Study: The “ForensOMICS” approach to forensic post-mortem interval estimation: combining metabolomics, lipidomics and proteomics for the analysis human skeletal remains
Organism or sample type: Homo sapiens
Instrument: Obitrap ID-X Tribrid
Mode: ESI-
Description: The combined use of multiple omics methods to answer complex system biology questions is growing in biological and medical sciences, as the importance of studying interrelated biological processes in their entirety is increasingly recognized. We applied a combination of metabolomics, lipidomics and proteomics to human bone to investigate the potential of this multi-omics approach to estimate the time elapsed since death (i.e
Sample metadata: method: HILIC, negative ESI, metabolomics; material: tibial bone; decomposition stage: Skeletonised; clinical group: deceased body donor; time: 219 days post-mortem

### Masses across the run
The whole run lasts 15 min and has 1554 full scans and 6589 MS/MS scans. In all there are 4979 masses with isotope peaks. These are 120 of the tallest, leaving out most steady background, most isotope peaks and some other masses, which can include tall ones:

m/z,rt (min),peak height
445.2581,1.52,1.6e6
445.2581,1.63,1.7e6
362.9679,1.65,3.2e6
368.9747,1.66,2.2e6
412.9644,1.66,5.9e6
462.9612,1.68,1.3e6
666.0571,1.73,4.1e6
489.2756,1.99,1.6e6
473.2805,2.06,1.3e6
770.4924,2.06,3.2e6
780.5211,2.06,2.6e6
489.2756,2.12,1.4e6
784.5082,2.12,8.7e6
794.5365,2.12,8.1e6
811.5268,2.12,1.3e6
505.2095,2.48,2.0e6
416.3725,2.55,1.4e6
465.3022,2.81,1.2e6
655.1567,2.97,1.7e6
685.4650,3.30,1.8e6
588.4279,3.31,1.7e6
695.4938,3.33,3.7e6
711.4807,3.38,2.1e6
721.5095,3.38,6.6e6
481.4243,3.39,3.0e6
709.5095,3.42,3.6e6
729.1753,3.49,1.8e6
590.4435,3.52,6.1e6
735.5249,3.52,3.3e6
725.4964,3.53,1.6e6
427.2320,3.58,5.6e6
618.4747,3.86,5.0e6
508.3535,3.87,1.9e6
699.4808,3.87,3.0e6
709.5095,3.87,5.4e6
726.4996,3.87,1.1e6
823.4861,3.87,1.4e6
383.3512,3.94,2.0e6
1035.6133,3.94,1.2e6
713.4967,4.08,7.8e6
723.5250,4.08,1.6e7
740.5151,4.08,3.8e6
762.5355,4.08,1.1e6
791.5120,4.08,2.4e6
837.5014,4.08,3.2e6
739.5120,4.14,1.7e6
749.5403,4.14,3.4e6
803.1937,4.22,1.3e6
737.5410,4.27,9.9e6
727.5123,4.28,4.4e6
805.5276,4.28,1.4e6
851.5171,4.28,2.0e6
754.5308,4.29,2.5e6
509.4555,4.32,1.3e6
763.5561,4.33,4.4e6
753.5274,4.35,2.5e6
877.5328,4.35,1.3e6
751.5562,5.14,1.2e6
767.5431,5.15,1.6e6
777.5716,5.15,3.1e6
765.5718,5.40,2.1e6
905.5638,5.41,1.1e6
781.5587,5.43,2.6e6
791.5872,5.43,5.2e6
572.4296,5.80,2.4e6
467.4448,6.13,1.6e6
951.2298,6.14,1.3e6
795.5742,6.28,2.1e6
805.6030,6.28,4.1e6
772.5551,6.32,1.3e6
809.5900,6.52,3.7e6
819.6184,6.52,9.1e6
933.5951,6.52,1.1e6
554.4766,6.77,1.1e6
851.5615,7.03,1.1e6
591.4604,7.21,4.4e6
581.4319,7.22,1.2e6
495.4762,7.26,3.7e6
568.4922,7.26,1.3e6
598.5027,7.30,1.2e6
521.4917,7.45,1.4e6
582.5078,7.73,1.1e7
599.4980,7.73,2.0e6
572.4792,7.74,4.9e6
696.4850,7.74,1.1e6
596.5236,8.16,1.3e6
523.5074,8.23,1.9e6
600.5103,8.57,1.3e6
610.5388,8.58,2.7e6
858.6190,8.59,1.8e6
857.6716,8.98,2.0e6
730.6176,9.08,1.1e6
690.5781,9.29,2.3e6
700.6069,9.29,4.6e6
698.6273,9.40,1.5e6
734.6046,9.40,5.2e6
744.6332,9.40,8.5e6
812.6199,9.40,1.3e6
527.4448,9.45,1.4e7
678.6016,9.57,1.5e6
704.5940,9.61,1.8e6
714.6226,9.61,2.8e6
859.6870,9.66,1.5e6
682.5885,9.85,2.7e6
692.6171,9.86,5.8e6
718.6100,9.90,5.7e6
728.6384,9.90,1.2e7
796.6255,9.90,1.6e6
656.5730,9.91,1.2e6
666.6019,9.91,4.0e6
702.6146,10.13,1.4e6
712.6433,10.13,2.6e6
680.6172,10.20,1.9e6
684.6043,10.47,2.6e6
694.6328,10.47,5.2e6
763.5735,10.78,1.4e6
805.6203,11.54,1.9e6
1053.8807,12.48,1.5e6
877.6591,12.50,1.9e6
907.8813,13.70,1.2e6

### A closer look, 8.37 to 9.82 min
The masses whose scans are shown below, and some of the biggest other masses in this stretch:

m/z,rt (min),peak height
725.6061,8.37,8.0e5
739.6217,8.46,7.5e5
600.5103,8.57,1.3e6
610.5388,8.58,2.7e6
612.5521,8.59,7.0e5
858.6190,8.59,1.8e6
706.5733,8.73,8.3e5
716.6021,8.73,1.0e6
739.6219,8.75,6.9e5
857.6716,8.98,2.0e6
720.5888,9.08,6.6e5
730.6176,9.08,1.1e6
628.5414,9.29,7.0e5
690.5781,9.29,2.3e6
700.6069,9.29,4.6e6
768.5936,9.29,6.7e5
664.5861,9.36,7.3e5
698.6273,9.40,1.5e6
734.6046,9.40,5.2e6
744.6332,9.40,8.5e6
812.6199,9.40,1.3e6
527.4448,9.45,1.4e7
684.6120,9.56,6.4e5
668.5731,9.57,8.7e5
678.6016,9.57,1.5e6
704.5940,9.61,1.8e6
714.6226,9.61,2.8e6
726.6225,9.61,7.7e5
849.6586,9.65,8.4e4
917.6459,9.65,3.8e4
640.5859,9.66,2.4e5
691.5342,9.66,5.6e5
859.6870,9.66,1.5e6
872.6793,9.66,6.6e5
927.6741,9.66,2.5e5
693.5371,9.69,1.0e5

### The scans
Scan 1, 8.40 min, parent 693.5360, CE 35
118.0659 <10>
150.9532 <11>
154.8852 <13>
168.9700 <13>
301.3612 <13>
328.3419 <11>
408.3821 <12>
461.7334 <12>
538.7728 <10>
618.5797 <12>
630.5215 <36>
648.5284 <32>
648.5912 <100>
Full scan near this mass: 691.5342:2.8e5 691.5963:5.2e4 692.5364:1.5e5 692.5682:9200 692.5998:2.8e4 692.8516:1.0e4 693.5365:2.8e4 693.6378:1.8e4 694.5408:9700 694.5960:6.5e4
Likely inorganic or metal-containing ion.

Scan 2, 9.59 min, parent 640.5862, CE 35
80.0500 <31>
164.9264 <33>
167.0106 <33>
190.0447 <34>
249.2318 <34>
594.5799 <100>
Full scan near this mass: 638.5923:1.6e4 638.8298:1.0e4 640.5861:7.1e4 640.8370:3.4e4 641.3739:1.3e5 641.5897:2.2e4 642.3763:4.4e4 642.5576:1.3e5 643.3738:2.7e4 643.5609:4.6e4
Best ion formula, uncertain: C39H78NO5-. Much of the strong signal is not assigned to this ion.

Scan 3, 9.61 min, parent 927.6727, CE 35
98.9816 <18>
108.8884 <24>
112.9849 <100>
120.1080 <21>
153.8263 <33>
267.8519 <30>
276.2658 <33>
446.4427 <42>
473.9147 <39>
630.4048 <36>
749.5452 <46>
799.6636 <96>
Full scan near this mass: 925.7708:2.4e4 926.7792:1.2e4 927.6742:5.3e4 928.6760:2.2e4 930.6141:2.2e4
Composition C49H97N2NaO10P-; not identified further. This ion alone may not settle the call.

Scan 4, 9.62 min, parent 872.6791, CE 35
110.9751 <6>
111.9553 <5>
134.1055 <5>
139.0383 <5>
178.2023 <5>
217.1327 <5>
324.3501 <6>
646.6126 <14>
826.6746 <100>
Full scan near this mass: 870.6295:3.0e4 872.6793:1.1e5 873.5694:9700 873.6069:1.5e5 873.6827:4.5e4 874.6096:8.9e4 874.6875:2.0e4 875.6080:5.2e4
Composition C49H94NO11-; not identified further.
Peak formulas, by exact mass: 139.0383 = C7H7O3-; 646.6126 = C42H80NO3-; 826.6746 = C48H92NO9- loss of CH2O2

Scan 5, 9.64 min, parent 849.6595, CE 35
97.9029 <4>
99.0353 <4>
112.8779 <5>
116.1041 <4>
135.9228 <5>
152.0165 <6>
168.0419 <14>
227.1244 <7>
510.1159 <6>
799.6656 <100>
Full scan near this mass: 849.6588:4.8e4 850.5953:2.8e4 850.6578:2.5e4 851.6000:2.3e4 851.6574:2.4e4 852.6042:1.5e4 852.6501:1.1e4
Tentatively the lipid SM 42:1;O2 (C47H95N2O6P, [M+Cl]-). This scan alone may not settle the call.

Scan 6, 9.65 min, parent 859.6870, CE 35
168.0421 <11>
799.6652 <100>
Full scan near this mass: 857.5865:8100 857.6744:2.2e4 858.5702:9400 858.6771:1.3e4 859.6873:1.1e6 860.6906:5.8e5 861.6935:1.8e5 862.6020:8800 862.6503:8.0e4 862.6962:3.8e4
Comes out with scan 5, and the two masses fit one molecule, C47H95N2O6P, as [M+Cl]- there and [M+HCOO]- here. Likely the lipid SM 42:1;O2 (C47H95N2O6P, [M+HCOO]-).
Peak formulas, by exact mass: 168.0421 = C4H11NO4P-; 799.6652 = C46H92N2O6P- loss of C2H4O2

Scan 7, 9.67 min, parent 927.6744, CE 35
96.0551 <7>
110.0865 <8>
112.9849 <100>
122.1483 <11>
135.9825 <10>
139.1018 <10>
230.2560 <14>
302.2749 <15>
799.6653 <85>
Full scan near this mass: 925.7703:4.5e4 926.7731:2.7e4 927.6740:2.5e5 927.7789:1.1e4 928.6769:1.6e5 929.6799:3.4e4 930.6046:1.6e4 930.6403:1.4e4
Appears at about the same time as scan 6, and together they fit one molecule, C47H95N2O6P, as [M+HCOO]- there and [M+HCOO+HCOONa]- here. The ion is then C49H97N2NaO10P-.
Peak formulas, by exact mass: 112.9849 = C2H2NaO4-

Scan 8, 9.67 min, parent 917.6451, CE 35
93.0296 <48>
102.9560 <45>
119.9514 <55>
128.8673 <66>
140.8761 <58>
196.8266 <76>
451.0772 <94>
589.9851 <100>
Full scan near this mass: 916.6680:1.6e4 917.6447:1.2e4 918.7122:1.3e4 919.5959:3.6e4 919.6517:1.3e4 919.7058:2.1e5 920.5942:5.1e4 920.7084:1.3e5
Best ion formula, uncertain: C48H96ClN2NaO8P-. This ion alone may not settle the call. Much of the strong signal is not assigned to this ion.

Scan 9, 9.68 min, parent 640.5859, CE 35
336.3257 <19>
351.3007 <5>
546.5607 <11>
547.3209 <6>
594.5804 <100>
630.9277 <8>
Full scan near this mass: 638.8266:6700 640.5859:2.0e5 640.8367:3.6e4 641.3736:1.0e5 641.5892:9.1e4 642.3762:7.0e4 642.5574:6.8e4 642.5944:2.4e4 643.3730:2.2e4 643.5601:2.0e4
Composition C39H78NO5-; not identified further. Likely class: Sphingolipids.
Peak formulas, by exact mass: 336.3257 = C22H42NO-; 546.5607 = C37H72NO- loss of C2H6O4; 594.5804 = C38H76NO3- loss of CH2O2

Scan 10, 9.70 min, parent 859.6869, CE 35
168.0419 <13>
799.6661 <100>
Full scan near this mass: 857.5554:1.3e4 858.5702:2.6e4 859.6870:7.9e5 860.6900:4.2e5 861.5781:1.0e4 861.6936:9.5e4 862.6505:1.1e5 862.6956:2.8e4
Appears at about the same time as scan 5, and together they fit one molecule, C47H95N2O6P, as [M+Cl]- there and [M+HCOO]- here. Likely the lipid SM 42:1;O2 (C47H95N2O6P, [M+HCOO]-).
Peak formulas, by exact mass: 168.0419 = C4H11NO4P-; 799.6661 = C46H92N2O6P- loss of C2H4O2

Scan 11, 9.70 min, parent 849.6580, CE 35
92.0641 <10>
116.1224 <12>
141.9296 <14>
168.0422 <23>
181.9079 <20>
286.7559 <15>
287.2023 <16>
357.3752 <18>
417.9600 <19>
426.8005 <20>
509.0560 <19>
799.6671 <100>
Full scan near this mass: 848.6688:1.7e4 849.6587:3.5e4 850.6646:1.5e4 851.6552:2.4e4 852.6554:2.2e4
Appears at about the same time as scan 6, and the two masses fit one molecule, C47H95N2O6P, as [M+HCOO]- there and [M+Cl]- here. The ion is then C47H95ClN2O6P-.

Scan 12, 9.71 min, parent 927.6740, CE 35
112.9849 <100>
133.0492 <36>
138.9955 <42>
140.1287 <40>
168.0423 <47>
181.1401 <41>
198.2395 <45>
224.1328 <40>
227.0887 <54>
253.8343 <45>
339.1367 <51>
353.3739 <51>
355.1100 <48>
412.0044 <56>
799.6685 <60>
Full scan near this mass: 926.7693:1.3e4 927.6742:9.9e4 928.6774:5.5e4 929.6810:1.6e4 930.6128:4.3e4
Appears at about the same time as scan 6, and together they fit one molecule, C47H95N2O6P, as [M+HCOO]- there and [M+HCOO+HCOONa]- here. So this ion is probably C49H97N2NaO10P-.
Peak formulas, by exact mass: 112.9849 = C2H2NaO4-

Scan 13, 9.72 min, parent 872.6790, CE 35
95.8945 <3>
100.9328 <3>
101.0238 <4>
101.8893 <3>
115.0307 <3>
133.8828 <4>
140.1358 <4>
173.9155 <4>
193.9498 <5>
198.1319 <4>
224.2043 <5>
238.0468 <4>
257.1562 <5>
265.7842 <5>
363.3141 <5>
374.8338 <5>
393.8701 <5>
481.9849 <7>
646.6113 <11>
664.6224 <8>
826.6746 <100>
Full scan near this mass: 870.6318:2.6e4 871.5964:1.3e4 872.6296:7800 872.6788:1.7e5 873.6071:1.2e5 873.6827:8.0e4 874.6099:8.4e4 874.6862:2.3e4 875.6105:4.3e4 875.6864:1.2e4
Best ion formula, uncertain: C49H94NO11-. This scan alone may not settle the call.
Peak formulas, by exact mass: 101.0238 = C4H5O3-; 257.1562 = C17H21O2-; 646.6113 = C42H80NO3-; 664.6224 = C42H82NO4-; 826.6746 = C48H92NO9- loss of CH2O2

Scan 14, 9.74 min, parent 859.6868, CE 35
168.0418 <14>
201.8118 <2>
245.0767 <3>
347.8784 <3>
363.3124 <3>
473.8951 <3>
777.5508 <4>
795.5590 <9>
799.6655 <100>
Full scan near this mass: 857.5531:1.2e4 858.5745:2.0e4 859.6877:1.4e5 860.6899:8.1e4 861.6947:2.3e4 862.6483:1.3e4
Comes out with scan 5, and the two masses fit one molecule, C47H95N2O6P, as [M+Cl]- there and [M+HCOO]- here. SM 42:1;O2, C47H95N2O6P, [M+HCOO]-; sphingomyelin by its class-specific fragments. Sum composition; the individual chains are not resolved.
Peak formulas, by exact mass: 168.0418 = C4H11NO4P-; 799.6655 = C46H92N2O6P- loss of C2H4O2

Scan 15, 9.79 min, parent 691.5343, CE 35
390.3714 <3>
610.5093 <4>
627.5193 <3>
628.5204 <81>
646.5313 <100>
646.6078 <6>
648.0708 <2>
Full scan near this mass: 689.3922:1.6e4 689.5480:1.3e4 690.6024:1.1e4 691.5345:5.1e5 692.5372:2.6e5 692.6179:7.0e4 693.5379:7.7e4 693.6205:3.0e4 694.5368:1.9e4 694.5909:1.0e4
Candidate ion formulas, none certain: C39H71N4O6-, score 0.08.

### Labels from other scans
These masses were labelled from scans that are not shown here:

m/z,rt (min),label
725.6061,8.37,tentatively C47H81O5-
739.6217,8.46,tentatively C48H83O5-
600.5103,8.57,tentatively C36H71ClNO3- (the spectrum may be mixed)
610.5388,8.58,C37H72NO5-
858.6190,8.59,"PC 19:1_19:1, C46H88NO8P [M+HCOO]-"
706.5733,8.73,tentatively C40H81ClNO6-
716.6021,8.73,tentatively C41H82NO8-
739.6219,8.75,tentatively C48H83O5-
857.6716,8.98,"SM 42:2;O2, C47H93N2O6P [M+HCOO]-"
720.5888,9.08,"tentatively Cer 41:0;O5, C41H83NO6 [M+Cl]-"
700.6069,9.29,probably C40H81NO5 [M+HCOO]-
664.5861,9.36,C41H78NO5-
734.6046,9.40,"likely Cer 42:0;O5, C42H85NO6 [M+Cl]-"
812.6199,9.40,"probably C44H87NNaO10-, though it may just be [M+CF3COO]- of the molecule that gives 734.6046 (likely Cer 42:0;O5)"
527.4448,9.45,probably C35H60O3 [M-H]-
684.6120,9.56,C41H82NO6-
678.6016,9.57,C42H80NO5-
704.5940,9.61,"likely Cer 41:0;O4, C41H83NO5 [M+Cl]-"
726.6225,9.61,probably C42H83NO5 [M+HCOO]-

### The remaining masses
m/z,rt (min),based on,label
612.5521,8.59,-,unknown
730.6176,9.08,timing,probably [M+HCOO]- of the molecule that gives 720.5888 (tentatively Cer 41:0;O5)
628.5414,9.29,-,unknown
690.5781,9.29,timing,probably [M+Cl]- of the molecule that gives 700.6069 (C40H81NO5)
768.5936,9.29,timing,probably [M+HCOO+HCOONa]- of the molecule that gives 700.6069 (C40H81NO5)
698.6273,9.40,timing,probably [M-H]- of the molecule that gives 734.6046 (likely Cer 42:0;O5)
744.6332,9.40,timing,probably [M+HCOO]- of the molecule that gives 734.6046 (likely Cer 42:0;O5)
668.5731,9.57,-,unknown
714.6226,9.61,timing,probably [M+HCOO]- of the molecule that gives 704.5940 (likely Cer 41:0;O4)
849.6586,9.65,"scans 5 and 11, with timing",probably [M+Cl]- of the molecule that gives 859.6870 (likely SM 42:1;O2)
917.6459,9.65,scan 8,tentatively C48H96ClN2NaO8P- (the spectrum may be mixed)
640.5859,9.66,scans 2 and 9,tentatively C39H78NO5- (the spectrum may be mixed)
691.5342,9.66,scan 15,unknown
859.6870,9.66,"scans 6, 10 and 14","likely SM 42:1;O2, C47H95N2O6P [M+HCOO]-"
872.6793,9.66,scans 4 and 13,C49H94NO11-
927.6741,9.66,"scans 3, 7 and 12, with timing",probably [M+HCOO+HCOONa]- of the molecule that gives 859.6870 (likely SM 42:1;O2)
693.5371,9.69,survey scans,probably an isotope peak of 691.5342

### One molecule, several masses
- At 9.08 min, 2 masses probably come from one molecule, tentatively Cer 41:0;O5 (C41H83NO6): 720.5888 [M+Cl]- and 730.6176 [M+HCOO]-.
- At 9.29 min, 3 masses probably come from one molecule, C40H81NO5: 700.6069 [M+HCOO]-, 690.5781 [M+Cl]- and 768.5936 [M+HCOO+HCOONa]-.
- At 9.40 min, 3 masses probably come from one molecule, likely Cer 42:0;O5 (C42H85NO6): 734.6046 [M+Cl]-, 698.6273 [M-H]- and 744.6332 [M+HCOO]-.
- At 9.61 min, 2 masses probably come from one molecule, likely Cer 41:0;O4 (C41H83NO5): 704.5940 [M+Cl]- and 714.6226 [M+HCOO]-.
- At 9.66 min, 3 masses probably come from one molecule, likely SM 42:1;O2 (C47H95N2O6P): 859.6870 [M+HCOO]-, 849.6586 [M+Cl]- and 927.6741 [M+HCOO+HCOONa]-.